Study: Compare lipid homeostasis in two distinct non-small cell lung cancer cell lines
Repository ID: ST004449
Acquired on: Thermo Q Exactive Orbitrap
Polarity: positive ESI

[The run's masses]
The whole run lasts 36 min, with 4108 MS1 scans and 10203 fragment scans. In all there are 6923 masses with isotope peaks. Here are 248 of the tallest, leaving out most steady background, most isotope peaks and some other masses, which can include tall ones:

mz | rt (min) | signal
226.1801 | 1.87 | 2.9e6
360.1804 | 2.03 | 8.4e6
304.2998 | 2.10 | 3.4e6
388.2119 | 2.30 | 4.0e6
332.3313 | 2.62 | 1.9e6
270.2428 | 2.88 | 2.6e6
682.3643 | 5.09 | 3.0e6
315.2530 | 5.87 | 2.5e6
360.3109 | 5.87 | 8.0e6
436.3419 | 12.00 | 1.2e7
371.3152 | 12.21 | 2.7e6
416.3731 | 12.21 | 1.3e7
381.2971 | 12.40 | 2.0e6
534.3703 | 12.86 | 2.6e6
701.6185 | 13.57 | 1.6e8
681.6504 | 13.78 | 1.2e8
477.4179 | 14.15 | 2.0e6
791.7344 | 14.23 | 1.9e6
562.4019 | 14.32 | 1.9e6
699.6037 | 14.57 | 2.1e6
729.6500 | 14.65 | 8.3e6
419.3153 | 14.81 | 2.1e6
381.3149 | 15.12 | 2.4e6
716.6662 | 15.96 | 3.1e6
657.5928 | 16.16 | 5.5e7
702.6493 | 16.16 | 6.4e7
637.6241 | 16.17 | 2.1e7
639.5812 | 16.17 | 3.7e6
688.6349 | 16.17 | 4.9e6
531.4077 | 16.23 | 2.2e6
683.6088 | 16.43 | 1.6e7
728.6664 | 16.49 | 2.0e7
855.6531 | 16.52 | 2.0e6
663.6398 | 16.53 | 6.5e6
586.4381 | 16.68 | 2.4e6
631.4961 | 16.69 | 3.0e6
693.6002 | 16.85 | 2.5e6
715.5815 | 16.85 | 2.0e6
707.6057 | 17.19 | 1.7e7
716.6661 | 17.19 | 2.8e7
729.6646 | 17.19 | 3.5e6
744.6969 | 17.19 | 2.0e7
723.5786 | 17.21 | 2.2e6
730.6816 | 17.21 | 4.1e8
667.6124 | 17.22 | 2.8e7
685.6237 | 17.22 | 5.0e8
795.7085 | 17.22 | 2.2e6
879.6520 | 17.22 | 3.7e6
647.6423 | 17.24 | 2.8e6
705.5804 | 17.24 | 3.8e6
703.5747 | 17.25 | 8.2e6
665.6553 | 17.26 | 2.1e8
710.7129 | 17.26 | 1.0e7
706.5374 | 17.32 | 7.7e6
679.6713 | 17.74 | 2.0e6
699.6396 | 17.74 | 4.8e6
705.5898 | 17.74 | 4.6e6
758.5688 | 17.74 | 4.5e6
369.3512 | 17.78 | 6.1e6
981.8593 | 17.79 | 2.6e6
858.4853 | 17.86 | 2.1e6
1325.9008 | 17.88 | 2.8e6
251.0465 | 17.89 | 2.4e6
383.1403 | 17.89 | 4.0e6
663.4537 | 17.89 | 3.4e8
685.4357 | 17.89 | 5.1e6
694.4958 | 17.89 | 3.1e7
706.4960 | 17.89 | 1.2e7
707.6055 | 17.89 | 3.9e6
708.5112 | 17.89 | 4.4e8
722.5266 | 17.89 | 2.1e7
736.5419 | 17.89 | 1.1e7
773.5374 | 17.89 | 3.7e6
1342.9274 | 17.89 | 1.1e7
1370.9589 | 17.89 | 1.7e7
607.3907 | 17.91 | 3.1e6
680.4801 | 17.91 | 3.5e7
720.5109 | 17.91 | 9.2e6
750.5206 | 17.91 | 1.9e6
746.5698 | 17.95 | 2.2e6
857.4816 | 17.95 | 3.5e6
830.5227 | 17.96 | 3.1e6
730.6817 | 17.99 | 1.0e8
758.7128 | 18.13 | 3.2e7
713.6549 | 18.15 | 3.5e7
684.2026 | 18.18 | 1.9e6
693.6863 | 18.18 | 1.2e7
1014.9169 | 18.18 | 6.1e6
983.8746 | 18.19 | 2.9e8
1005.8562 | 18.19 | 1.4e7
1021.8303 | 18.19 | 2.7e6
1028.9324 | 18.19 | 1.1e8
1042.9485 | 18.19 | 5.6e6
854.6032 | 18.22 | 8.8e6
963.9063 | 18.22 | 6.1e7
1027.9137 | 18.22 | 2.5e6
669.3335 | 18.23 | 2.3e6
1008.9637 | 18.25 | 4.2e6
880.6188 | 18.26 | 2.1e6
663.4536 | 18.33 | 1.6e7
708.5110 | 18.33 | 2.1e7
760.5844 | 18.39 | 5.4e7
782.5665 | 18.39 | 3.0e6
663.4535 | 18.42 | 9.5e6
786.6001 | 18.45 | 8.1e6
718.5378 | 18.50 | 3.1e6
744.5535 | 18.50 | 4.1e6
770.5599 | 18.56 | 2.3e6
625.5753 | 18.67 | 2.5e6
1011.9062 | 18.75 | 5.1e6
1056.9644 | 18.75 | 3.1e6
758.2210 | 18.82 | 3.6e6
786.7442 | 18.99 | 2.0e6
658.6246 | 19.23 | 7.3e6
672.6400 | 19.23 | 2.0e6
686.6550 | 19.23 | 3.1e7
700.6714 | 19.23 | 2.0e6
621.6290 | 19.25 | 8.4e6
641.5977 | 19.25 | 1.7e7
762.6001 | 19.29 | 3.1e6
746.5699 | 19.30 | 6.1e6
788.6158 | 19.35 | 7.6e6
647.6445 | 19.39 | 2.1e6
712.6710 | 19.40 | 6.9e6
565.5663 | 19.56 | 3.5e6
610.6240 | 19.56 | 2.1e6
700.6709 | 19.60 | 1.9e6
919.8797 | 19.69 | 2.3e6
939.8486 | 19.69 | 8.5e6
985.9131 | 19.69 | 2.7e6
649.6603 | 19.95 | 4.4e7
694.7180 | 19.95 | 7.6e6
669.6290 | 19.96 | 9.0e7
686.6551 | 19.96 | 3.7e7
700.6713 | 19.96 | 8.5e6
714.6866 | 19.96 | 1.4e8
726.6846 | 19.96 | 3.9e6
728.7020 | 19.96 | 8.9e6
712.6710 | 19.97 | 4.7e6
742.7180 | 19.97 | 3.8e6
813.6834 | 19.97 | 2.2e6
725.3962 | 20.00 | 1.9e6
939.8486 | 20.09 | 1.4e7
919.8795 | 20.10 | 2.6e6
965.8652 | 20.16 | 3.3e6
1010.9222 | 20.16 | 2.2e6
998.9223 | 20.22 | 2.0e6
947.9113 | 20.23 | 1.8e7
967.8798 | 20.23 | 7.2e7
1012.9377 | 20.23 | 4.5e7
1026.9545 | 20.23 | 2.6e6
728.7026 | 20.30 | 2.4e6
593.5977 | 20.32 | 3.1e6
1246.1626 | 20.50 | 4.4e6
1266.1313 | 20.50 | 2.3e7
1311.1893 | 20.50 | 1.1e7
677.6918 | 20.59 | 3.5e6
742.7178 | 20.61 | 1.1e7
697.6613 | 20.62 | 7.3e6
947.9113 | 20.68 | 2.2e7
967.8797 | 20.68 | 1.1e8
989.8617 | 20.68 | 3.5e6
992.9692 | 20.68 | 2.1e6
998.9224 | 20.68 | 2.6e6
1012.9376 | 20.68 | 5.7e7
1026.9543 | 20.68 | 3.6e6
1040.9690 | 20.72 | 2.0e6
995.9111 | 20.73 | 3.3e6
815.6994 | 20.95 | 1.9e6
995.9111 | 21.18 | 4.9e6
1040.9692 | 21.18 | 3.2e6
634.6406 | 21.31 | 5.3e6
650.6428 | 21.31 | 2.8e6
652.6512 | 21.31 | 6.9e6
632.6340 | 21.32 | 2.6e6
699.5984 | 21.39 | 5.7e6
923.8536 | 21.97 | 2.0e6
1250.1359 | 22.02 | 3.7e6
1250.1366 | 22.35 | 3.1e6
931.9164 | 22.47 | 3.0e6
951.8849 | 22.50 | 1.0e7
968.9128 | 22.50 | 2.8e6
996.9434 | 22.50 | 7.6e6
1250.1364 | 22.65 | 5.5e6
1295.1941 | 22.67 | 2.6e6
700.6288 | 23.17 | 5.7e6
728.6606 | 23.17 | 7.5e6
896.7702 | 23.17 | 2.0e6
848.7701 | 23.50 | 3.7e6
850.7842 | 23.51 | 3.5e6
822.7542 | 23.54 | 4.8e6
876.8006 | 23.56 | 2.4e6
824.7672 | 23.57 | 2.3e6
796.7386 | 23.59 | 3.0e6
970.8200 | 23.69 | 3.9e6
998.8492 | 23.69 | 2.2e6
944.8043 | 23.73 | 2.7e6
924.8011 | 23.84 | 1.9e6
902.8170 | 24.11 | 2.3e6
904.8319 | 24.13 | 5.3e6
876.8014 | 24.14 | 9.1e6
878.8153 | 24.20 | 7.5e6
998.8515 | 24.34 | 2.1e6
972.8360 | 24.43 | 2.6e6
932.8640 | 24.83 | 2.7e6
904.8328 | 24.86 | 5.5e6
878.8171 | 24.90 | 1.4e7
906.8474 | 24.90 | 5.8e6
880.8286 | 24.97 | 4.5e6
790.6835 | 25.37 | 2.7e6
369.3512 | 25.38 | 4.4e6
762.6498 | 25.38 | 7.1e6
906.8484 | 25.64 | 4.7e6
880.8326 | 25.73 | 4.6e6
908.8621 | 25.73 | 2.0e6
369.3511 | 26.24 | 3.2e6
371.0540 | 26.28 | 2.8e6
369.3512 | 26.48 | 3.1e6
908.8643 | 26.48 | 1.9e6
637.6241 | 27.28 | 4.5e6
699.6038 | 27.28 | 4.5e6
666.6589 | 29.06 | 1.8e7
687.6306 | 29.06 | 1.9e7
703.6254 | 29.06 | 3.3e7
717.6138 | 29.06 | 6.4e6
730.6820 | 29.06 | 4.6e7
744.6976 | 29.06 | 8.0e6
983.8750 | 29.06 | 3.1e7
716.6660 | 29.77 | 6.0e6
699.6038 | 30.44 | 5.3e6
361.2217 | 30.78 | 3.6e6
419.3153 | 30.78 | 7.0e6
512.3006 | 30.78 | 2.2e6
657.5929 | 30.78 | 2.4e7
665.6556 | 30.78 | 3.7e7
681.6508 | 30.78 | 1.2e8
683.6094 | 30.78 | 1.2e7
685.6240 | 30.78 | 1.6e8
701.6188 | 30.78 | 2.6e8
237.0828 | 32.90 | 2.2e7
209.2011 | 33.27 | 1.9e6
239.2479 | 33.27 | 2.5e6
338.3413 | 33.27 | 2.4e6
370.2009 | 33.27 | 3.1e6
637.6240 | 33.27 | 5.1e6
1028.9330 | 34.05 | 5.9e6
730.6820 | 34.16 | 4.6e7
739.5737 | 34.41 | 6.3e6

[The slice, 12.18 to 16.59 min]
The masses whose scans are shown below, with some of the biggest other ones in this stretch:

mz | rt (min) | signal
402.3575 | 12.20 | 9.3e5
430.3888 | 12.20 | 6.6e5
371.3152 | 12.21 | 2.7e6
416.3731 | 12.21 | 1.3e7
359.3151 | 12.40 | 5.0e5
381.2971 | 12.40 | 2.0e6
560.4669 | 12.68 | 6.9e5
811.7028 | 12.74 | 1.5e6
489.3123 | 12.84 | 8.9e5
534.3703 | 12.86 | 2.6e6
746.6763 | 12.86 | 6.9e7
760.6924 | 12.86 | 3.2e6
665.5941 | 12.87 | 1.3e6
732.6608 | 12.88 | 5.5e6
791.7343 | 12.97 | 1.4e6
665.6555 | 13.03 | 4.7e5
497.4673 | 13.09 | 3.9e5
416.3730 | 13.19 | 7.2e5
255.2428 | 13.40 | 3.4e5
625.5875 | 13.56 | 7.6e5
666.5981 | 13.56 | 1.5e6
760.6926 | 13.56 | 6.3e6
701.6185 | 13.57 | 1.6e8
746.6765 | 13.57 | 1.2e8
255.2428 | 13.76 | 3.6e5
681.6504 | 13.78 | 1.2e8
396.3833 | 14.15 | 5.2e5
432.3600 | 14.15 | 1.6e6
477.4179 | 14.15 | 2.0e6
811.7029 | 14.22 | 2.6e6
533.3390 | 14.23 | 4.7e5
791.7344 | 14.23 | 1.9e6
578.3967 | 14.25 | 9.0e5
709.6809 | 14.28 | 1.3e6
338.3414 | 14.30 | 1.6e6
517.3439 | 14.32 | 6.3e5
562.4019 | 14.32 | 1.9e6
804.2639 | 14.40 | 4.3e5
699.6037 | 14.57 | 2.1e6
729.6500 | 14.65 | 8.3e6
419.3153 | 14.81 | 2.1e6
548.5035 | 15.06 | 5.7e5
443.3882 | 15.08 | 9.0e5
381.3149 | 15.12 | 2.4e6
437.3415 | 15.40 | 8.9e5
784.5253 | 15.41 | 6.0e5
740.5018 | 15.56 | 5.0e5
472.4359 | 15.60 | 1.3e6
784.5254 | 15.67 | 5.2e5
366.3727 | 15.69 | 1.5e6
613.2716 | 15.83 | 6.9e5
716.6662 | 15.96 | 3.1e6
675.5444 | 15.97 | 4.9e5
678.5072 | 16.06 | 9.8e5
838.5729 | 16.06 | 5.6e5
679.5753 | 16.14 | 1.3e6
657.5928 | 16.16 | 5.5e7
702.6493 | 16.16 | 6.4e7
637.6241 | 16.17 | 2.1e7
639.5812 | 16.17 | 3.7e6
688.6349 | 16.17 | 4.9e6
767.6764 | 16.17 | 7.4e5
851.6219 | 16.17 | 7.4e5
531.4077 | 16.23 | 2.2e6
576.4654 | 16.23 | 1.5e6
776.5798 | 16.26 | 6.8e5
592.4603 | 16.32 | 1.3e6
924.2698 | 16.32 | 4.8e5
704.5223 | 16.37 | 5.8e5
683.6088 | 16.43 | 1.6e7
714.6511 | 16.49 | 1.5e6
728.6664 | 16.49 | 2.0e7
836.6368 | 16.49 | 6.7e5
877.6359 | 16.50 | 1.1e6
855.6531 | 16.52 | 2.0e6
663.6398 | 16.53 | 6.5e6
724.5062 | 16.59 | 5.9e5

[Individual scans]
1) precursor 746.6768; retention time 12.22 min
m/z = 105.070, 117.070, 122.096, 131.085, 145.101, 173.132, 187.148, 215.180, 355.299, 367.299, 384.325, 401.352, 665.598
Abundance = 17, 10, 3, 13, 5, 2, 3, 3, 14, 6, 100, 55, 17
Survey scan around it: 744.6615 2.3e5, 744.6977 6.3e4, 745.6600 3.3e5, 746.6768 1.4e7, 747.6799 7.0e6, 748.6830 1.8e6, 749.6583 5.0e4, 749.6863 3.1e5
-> Candidate ion formulas, none certain: C46H88N3O4+ 0.17. Low-mass fragments fit 145.101 C11H13+, 131.085 C10H11+, 117.070 C9H9+, 105.070 C8H9+.

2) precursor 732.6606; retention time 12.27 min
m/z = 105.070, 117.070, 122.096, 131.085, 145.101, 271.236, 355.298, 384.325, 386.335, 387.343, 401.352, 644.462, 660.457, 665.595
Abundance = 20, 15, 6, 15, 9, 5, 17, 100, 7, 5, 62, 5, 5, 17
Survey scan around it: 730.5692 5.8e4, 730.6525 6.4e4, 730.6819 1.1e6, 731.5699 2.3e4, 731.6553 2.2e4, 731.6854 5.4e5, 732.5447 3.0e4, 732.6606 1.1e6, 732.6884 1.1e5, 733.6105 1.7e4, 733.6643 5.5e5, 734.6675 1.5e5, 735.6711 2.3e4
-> Low-mass fragments fit 145.101 C11H13+, 131.085 C10H11+, 122.096 C8H12N+, 117.070 C9H9+, 105.070 C8H9+.

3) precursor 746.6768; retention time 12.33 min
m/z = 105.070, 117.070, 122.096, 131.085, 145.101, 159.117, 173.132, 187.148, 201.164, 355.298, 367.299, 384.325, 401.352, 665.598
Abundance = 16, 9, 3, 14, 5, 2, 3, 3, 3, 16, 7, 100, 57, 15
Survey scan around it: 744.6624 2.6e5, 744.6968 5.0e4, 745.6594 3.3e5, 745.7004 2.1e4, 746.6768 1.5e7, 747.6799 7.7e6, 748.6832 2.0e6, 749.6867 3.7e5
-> Candidate ion formulas, none certain: C46H88N3O4+ 0.17. Low-mass fragments fit 145.101 C11H13+, 131.085 C10H11+, 117.070 C9H9+, 105.070 C8H9+.

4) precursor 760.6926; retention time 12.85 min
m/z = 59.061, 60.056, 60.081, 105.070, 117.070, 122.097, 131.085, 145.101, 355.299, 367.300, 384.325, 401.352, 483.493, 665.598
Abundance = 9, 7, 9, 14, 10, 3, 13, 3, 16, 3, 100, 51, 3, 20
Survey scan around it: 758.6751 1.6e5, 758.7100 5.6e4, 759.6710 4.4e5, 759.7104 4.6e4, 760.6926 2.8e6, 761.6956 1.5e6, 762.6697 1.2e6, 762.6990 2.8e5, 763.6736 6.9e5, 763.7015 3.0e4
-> Low-mass fragments fit 131.085 C10H11+, 117.070 C9H9+, 105.070 C8H9+, 60.081 C3H10N+, 59.061 C2H7N2+.

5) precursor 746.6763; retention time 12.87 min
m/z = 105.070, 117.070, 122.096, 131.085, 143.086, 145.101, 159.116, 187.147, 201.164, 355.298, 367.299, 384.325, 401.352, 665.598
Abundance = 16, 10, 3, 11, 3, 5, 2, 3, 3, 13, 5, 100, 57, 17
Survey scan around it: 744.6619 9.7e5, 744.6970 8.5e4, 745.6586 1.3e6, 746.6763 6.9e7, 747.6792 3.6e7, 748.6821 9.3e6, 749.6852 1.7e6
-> Candidate ion formulas, none certain: C46H88N3O4+ 0.13. Low-mass fragments fit 145.101 C11H13+, 131.085 C10H11+, 117.070 C9H9+, 105.070 C8H9+.

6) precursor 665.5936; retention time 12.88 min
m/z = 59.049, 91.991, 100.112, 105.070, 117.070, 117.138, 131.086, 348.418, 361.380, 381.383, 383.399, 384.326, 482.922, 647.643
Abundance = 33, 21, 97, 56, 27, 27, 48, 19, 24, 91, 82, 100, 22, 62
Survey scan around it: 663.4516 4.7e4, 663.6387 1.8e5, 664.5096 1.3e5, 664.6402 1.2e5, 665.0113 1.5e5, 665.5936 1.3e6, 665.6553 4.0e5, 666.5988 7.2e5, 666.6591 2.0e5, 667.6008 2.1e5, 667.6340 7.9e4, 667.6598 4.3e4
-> Candidate ion formulas, none certain: C44H77N2O2+ 0.13; C39H77N4O4+ 0.08. Low-mass fragments fit 131.086 C10H11+, 117.138 C6H17N2+, 117.070 C9H9+, 105.070 C8H9+, 100.112 C6H14N+, 59.049 C3H7O+.

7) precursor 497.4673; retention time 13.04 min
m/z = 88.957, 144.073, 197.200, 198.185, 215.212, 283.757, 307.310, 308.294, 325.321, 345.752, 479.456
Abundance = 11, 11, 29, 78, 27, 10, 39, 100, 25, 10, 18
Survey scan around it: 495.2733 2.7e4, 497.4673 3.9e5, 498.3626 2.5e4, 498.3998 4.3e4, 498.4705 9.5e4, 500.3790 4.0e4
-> Ion C30H61N2O3+, likely [M+H]+ of C30H60N2O3; structure open. Estimated probability 0.98.
Annotated peaks:
  m/z 197.200 C12H25N2+
  m/z 198.185 C12H24NO+
  m/z 215.212 C12H27N2O+
  m/z 307.310 C20H39N2+
  m/z 308.294 C20H38NO+
  m/z 325.321 C20H41N2O+
  m/z 479.456 C30H59N2O2+
Structure candidates for C30H60N2O3 [M+H]+, most likely first:
  N-[2-(decanoylamino)ethyl]-12-hydroxyoctadecanamide, CCCCCCCCCC(=O)NCCNC(=O)CCCCCCCCCCC(O)CCCCCC, p=48%
  something else, p=52%

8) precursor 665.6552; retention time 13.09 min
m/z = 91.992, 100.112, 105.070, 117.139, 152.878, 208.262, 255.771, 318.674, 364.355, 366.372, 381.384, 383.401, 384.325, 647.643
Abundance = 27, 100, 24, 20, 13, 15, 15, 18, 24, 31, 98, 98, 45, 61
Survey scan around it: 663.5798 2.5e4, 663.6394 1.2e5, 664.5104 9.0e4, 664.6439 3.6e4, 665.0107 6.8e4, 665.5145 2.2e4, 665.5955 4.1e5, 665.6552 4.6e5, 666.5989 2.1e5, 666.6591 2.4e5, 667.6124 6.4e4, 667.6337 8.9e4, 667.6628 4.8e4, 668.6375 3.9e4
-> Ion C42H85N2O3+, likely [M+H]+ of C42H84N2O3; structure open. Estimated probability 0.97. Class: Fatty Acyls.
Annotated peaks:
  m/z 100.112 C6H14N+
  m/z 105.070 C8H9+
  m/z 117.139 C6H17N2+
  m/z 364.355 C24H46NO+
  m/z 366.372 C24H48NO+
  m/z 381.384 C24H49N2O+
  m/z 383.401 C24H51N2O+
  m/z 647.643 C42H83N2O2+
Structure candidates for C42H84N2O3 [M+H]+, most likely first:
  CCCCCCCCCCCCCCCCCC(=O)NCCCCCCNC(=O)CCCCCCCCCCC(O)CCCCCC (in silico), p=18%
  CCCCCCCCCCCCCCCCCC(=O)NCCCCCCNC(=O)CC(O)CCCCCCCCCCCCCCC (in silico), p=3%
  something else, p=79%

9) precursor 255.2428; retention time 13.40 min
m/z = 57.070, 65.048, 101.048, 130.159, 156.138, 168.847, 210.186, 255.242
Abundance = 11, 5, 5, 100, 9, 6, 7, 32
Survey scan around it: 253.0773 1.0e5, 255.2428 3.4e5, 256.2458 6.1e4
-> Ion C15H31N2O+, likely [M+H]+ of C15H30N2O; structure open. Estimated probability 0.96.
Annotated peaks:
  m/z 57.070 C4H9+
  m/z 130.159 C8H20N+
  m/z 156.138 C9H18NO+
  m/z 210.186 C13H24NO+
  m/z 255.242 C15H31N2O+ precursor
Structure candidates for C15H30N2O [M+H]+, most likely first:
  1,1-dibutyl-3-cyclohexylurea, CCCCN(CCCC)C(=O)NC1CCCCC1, p=32%
  3-cyclohexyl-1,1-bis(2-methylpropyl)urea, CC(C)CN(CC(C)C)C(=O)NC1CCCCC1, p=17%
  something else, p=51%

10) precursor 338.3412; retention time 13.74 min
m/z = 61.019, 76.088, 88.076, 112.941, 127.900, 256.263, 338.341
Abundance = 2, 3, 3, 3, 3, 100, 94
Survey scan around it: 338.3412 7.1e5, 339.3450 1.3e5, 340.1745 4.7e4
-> The ion is C22H44NO+. Estimated probability 0.96.
Annotated peaks:
  m/z 256.263 C16H34NO+
  m/z 338.341 C22H44NO+ precursor
Structure candidates for C22H43NO [M+H]+, most likely first:
  N-cyclohexylhexadecanamide, CCCCCCCCCCCCCCCC(=O)NC1CCCCC1, p=22%
  something else, p=78%

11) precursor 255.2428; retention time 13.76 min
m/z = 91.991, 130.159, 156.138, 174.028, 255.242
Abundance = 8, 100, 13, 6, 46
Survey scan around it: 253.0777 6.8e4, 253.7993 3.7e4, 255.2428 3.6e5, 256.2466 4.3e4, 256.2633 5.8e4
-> Ion C15H31N2O+, likely [M+H]+ of C15H30N2O; structure open. Estimated probability 0.86.
Annotated peaks:
  m/z 130.159 C8H20N+
  m/z 156.138 C9H18NO+
  m/z 255.242 C15H31N2O+ precursor
Structure candidates for C15H30N2O [M+H]+, most likely first:
  1,1-dibutyl-3-cyclohexylurea, CCCCN(CCCC)C(=O)NC1CCCCC1, p=27%
  3-cyclohexyl-1,1-bis(2-methylpropyl)urea, CC(C)CN(CC(C)C)C(=O)NC1CCCCC1, p=13%
  1-cyclohexyl-3-octylurea, CCCCCCCCNC(=O)NC1CCCCC1, p=8%
  something else, p=52%

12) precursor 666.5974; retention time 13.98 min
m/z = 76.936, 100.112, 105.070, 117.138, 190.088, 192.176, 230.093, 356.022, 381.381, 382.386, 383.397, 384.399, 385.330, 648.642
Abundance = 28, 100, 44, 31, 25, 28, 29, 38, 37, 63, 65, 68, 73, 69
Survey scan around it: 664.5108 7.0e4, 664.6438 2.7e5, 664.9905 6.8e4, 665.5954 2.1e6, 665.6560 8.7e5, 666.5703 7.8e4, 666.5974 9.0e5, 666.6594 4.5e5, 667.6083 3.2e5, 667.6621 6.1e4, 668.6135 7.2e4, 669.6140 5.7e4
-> Low-mass fragments fit 117.138 C6H17N2+, 105.070 C8H9+, 100.112 C6H14N+.

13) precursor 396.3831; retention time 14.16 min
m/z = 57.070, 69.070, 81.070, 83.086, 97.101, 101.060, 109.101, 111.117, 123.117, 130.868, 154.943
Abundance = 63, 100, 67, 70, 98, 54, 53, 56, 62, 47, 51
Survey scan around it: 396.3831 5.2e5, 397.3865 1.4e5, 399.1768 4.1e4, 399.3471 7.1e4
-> The ion is C25H50NO2+. Estimated probability 0.98.
Annotated peaks:
  m/z 57.070 C4H9+
  m/z 69.070 C5H9+
  m/z 81.070 C6H9+
  m/z 83.086 C6H11+
  m/z 97.101 C7H13+
  m/z 101.060 C5H9O2+
  m/z 109.101 C8H13+
  m/z 111.117 C8H15+
  m/z 123.117 C9H15+
Structure candidates for C25H46O2 [M+NH4]+, most likely first:
  CC(C)CCCC(C)CCCC(C)CCC=CCCC=CCCCC(=O)O, p=12%
  something else, p=88%

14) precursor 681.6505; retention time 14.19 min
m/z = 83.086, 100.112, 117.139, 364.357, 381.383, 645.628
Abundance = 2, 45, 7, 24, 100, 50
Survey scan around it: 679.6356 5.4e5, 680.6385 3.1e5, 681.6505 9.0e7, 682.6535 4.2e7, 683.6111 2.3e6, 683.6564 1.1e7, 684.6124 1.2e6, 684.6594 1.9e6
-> Tentatively CCCCCCC(O)CCCCCCCCCCC(=O)NCCCCCCNC(=O)CCCCCCCCCCC(O)CCCCCC or a related isomer (C42H84N2O4, [M+H]+). Estimated probability 0.51. Class: Fatty Acyls.
Annotated peaks:
  m/z 100.112 C6H14N+
  m/z 117.139 C6H17N2+
  m/z 364.357 C24H46NO+
  m/z 381.383 C24H49N2O+
  m/z 645.628 C42H81N2O2+

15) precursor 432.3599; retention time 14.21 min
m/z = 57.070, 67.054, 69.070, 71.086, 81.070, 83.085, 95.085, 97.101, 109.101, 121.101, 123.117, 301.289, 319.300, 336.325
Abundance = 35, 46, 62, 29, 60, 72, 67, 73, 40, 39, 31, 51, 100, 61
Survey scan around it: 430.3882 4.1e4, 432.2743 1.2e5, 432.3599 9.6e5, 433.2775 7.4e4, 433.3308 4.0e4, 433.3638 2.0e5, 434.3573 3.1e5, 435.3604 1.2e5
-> Candidate ion formulas, none certain: C24H51NO3P+ 0.09; C26H46N3O2+ 0.09. Low-mass fragments fit 123.117 C9H15+, 121.101 C9H13+, 109.101 C8H13+, 97.101 C7H13+, 95.085 C7H11+, 83.085 C6H11+, 81.070 C6H9+, 71.086 C5H11+, 69.070 C5H9+, 67.054 C5H7+, 57.070 C4H9+.

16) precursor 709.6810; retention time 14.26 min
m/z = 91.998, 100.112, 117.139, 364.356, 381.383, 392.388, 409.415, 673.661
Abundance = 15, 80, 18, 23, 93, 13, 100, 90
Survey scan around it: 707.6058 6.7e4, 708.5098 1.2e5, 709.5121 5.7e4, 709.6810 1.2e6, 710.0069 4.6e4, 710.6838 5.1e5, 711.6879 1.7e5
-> Ion C44H89N2O4+, likely [M+H]+ of C44H88N2O4; structure open. Estimated probability 0.97.
Annotated peaks:
  m/z 91.998 CH2NO4+
  m/z 100.112 C6H14N+
  m/z 117.139 C6H17N2+
  m/z 364.356 C24H46NO+
  m/z 381.383 C24H49N2O+
  m/z 392.388 C26H50NO+
  m/z 409.415 C26H53N2O+
  m/z 673.661 C44H85N2O2+

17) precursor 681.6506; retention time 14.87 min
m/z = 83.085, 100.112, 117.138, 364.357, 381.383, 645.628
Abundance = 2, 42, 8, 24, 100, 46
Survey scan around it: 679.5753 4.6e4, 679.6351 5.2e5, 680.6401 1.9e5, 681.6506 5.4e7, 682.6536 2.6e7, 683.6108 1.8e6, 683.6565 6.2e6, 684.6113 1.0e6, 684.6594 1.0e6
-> Tentatively CCCCCCC(O)CCCCCCCCCCC(=O)NCCCCCCNC(=O)CCCCCCCCCCC(O)CCCCCC or a related isomer (C42H84N2O4, [M+H]+). Estimated probability 0.51.
Annotated peaks:
  m/z 100.112 C6H14N+
  m/z 117.138 C6H17N2+
  m/z 364.357 C24H46NO+
  m/z 381.383 C24H49N2O+
  m/z 645.628 C42H81N2O2+

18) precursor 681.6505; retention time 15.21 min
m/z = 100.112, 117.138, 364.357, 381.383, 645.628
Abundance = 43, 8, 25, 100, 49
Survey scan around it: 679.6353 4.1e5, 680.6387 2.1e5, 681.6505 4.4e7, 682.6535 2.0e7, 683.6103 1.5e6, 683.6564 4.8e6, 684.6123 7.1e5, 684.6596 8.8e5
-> Tentatively CCCCCCC(O)CCCCCCCCCCC(=O)NCCCCCCNC(=O)CCCCCCCCCCC(O)CCCCCC or a related isomer (C42H84N2O4, [M+H]+). Estimated probability 0.51.
Annotated peaks:
  m/z 100.112 C6H14N+
  m/z 117.138 C6H17N2+
  m/z 364.357 C24H46NO+
  m/z 381.383 C24H49N2O+
  m/z 645.628 C42H81N2O2+

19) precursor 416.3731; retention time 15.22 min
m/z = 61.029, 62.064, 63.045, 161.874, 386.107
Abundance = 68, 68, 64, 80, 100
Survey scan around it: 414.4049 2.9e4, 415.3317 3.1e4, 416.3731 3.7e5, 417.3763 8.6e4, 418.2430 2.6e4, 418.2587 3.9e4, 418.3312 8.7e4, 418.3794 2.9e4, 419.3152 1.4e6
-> Ion formula probably C24H50NO4+. Some main peaks are unassigned, so the spectrum may be mixed.

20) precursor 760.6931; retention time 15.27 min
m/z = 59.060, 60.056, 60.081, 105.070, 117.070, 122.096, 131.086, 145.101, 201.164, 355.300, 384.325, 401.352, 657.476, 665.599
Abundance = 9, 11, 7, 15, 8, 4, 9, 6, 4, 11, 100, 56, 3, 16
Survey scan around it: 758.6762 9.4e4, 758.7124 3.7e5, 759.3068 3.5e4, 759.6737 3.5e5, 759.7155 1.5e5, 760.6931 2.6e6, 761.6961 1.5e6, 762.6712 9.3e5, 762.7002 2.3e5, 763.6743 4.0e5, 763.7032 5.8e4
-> Low-mass fragments fit 145.101 C11H13+, 131.086 C10H11+, 117.070 C9H9+, 105.070 C8H9+, 60.081 C3H10N+, 59.060 C2H7N2+.

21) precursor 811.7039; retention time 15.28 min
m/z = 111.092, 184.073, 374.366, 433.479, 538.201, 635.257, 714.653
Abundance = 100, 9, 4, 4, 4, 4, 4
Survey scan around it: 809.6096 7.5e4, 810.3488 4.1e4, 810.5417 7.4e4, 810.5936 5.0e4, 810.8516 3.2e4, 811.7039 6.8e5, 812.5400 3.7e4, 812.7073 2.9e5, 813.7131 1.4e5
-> Tentatively the lipid SM 43:1;O2 (C48H97N2O6P, [M+H-H2O]+). Estimated probability 0.61.
Annotated peaks:
  m/z 111.092 C6H11N2+
  m/z 184.073 C5H15NO4P+

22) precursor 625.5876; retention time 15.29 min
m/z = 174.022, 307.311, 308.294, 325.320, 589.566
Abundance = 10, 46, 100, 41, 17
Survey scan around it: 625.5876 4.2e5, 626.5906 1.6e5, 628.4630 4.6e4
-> Tentatively CCCCCCC(O)CCCCCCCCCCC(=O)NCCNC(=O)CCCCCCCCCCC(O)CCCCCC or a related isomer (C38H76N2O4, [M+H]+). Estimated probability 0.55.
Annotated peaks:
  m/z 307.311 C20H39N2+
  m/z 308.294 C20H38NO+
  m/z 325.320 C20H41N2O+
  m/z 589.566 C38H73N2O2+

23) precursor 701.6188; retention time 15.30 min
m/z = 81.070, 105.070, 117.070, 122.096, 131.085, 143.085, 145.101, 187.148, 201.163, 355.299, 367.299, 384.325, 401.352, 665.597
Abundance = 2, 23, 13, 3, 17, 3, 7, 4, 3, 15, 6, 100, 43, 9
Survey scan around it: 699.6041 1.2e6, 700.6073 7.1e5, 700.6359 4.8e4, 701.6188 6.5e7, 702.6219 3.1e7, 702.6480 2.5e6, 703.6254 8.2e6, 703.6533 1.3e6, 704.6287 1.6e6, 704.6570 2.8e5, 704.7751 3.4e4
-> Tentatively CCCCCCC(O)CCCCCCCCCCC(=O)NCc1cccc(CNC(=O)CCCCCCCCCCC(O)CCCCCC)c1 or a related isomer (C44H80N2O4, [M+H]+). Estimated probability 0.54. Class: Fatty Acyls.
Annotated peaks:
  m/z 105.070 C8H9+
  m/z 117.070 C9H9+
  m/z 131.085 C10H11+
  m/z 145.101 C11H13+
  m/z 355.299 C25H39O+
  m/z 367.299 C26H39O+
  m/z 384.325 C26H42NO+
  m/z 401.352 C26H45N2O+
  m/z 665.597 C44H77N2O2+

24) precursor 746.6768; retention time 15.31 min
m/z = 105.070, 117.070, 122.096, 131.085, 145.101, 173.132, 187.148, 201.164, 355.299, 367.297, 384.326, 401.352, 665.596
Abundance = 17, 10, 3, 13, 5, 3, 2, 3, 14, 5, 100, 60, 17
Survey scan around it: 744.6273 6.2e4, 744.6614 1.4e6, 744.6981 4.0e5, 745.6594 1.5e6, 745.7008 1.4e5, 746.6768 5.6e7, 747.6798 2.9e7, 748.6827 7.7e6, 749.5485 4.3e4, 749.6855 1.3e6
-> Candidate ion formulas, none certain: C44H93NO5P+ 0.14. Low-mass fragments fit 145.101 C11H13+, 131.085 C10H11+, 117.070 C9H9+, 105.070 C8H9+.

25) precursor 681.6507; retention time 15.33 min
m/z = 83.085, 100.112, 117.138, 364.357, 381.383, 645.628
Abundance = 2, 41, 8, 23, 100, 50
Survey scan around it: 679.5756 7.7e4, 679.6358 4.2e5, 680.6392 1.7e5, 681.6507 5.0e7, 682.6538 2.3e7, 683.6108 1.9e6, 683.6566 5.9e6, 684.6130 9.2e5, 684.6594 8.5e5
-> Tentatively CCCCCCC(O)CCCCCCCCCCC(=O)NCCCCCCNC(=O)CCCCCCCCCCC(O)CCCCCC or a related isomer (C42H84N2O4, [M+H]+). Estimated probability 0.51. Class: Fatty Acyls.
Annotated peaks:
  m/z 100.112 C6H14N+
  m/z 117.138 C6H17N2+
  m/z 364.357 C24H46NO+
  m/z 381.383 C24H49N2O+
  m/z 645.628 C42H81N2O2+

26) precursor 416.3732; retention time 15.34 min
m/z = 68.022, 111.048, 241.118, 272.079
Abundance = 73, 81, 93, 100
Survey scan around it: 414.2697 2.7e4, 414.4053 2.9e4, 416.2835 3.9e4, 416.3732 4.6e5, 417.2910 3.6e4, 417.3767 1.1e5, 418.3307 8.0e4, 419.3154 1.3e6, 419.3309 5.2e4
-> Ion formula probably C24H50NO4+. Some main peaks are unassigned, so the spectrum may be mixed.

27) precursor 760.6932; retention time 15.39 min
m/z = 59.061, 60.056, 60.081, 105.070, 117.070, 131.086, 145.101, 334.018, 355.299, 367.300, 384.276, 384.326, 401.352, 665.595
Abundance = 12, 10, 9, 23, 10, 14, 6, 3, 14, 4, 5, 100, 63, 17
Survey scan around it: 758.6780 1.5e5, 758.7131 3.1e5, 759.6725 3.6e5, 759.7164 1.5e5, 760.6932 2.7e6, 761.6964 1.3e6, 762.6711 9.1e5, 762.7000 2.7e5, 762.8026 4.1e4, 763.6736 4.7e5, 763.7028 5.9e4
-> Low-mass fragments fit 145.101 C11H13+, 131.086 C10H11+, 117.070 C9H9+, 105.070 C8H9+, 60.081 C3H10N+, 59.061 C2H7N2+.

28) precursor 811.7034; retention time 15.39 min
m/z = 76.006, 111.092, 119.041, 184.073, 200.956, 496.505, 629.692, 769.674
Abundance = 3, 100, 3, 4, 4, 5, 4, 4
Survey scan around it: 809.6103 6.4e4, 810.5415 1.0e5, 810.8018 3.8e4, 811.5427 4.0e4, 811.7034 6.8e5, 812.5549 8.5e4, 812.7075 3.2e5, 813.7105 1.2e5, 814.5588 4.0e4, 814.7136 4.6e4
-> Tentatively the lipid SM 43:1;O2 (C48H97N2O6P, [M+H-H2O]+). Estimated probability 0.55.
Annotated peaks:
  m/z 111.092 C6H11N2+
  m/z 184.073 C5H15NO4P+
  m/z 496.505 C32H66NO2+
  m/z 629.692 C45H89+

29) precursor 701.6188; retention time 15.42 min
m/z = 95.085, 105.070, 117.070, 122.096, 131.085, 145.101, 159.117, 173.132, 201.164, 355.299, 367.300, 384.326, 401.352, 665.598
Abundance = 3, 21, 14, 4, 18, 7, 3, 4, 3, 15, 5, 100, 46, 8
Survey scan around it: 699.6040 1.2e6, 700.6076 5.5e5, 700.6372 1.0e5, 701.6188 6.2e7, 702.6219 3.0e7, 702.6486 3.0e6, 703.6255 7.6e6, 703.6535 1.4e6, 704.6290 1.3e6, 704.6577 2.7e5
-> Tentatively CCCCCCC(O)CCCCCCCCCCC(=O)NCc1cccc(CNC(=O)CCCCCCCCCCC(O)CCCCCC)c1 or a related isomer (C44H80N2O4, [M+H]+). Estimated probability 0.54.
Annotated peaks:
  m/z 105.070 C8H9+
  m/z 117.070 C9H9+
  m/z 131.085 C10H11+
  m/z 145.101 C11H13+
  m/z 355.299 C25H39O+
  m/z 367.300 C26H39O+
  m/z 384.326 C26H42NO+
  m/z 401.352 C26H45N2O+
  m/z 665.598 C44H77N2O2+

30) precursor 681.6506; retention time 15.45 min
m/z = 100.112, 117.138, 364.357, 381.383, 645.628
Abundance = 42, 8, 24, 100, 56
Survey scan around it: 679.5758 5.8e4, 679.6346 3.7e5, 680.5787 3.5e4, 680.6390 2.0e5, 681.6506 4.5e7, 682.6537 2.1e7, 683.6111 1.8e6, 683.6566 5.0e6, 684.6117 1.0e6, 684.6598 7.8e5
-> Tentatively CCCCCCC(O)CCCCCCCCCCC(=O)NCCCCCCNC(=O)CCCCCCCCCCC(O)CCCCCC or a related isomer (C42H84N2O4, [M+H]+). Estimated probability 0.51.
Annotated peaks:
  m/z 100.112 C6H14N+
  m/z 117.138 C6H17N2+
  m/z 364.357 C24H46NO+
  m/z 381.383 C24H49N2O+
  m/z 645.628 C42H81N2O2+

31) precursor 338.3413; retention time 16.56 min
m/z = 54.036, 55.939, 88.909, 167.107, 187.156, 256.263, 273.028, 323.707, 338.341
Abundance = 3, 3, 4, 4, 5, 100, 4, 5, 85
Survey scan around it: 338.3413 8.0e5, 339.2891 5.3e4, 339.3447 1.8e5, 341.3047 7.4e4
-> Ion formula probably C22H44NO+. Estimated probability 0.78.
Annotated peaks:
  m/z 256.263 C16H34NO+
  m/z 338.341 C22H44NO+ precursor
Structure candidates for C22H43NO [M+H]+, most likely first:
  N-cyclohexylhexadecanamide, CCCCCCCCCCCCCCCC(=O)NC1CCCCC1, p=17%
  something else, p=83%

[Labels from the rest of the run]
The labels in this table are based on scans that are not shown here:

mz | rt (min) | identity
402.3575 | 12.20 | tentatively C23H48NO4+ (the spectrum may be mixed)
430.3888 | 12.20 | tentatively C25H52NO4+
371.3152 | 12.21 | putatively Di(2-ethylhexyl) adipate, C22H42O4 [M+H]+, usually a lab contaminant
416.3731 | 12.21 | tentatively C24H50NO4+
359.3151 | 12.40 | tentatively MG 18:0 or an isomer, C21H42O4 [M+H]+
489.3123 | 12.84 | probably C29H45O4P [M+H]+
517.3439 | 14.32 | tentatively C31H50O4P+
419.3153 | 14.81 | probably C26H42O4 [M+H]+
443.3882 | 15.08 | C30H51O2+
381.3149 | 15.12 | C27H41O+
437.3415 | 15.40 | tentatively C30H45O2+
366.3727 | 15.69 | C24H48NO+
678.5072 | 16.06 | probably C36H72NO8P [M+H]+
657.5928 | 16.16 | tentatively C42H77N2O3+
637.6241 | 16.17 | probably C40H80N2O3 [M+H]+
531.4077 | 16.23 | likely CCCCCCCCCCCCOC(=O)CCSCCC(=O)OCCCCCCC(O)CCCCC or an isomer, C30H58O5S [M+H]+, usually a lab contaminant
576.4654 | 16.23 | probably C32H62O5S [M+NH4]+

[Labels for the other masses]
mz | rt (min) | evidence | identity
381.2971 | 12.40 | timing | probably [M+Na]+ of the molecule that gives 359.3151 (tentatively MG 18:0 or an isomer)
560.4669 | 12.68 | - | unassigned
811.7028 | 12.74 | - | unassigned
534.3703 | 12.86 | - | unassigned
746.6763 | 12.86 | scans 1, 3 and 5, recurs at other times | unassigned (perhaps background, or a peak's tail)
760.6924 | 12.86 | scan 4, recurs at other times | unassigned (perhaps background, or a peak's tail)
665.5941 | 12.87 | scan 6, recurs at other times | unassigned (perhaps background, or a peak's tail)
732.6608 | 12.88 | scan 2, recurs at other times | unassigned (perhaps background, or a peak's tail)
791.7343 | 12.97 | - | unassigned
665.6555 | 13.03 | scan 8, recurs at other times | probably C42H84N2O3 [M+H]+ (perhaps background, or a peak's tail)
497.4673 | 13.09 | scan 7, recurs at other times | probably C30H60N2O3 [M+H]+ (perhaps background, or a peak's tail)
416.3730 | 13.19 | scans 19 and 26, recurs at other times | tentatively C24H50NO4+ (the spectrum may be mixed) (perhaps background, or a peak's tail)
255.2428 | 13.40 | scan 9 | probably C15H30N2O [M+H]+
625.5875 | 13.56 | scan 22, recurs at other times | tentatively CCCCCCC(O)CCCCCCCCCCC(=O)NCCNC(=O)CCCCCCCCCCC(O)CCCCCC or an isomer, C38H76N2O4 [M+H]+, usually a lab contaminant (perhaps background, or a peak's tail)
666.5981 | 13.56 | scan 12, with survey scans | probably an isotope peak of 665.5945
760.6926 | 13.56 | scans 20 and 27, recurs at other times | unassigned (perhaps background, or a peak's tail)
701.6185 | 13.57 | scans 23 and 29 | tentatively CCCCCCC(O)CCCCCCCCCCC(=O)NCc1cccc(CNC(=O)CCCCCCCCCCC(O)CCCCCC)c1 or an isomer, C44H80N2O4 [M+H]+, usually a lab contaminant
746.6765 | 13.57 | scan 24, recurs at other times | unassigned (perhaps background, or a peak's tail)
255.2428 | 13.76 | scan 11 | probably C15H30N2O [M+H]+
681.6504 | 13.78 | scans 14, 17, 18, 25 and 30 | tentatively CCCCCCC(O)CCCCCCCCCCC(=O)NCCCCCCNC(=O)CCCCCCCCCCC(O)CCCCCC or an isomer, C42H84N2O4 [M+H]+, usually a lab contaminant
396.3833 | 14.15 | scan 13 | C25H50NO2+
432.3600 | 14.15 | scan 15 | unassigned
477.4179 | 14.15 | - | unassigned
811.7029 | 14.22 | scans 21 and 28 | tentatively SM 43:1;O2, C48H97N2O6P [M+H-H2O]+
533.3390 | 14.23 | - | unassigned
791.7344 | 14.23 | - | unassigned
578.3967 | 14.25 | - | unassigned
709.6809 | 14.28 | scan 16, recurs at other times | probably C44H88N2O4 [M+H]+ (perhaps background, or a peak's tail)
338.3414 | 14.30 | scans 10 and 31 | C22H44NO+
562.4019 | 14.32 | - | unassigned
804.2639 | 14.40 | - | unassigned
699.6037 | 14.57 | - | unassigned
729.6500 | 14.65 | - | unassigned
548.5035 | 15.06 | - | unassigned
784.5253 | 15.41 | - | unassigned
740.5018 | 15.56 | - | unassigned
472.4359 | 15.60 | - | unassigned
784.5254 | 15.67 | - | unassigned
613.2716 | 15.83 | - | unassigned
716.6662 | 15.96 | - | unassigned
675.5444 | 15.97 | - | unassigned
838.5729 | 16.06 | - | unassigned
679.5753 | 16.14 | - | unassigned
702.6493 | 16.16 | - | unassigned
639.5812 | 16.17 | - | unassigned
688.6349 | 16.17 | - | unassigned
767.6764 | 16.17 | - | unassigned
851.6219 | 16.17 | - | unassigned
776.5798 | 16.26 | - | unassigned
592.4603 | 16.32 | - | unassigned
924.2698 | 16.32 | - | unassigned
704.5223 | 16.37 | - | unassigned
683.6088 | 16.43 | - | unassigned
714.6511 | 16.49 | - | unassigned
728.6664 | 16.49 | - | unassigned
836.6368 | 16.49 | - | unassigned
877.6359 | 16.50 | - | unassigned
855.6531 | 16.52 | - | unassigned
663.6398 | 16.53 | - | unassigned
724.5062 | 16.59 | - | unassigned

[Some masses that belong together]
- At 12.40 min, 2 masses probably come from one molecule, tentatively MG 18:0 or an isomer (C21H42O4): 359.3151 [M+H]+ and 381.2971 [M+Na]+.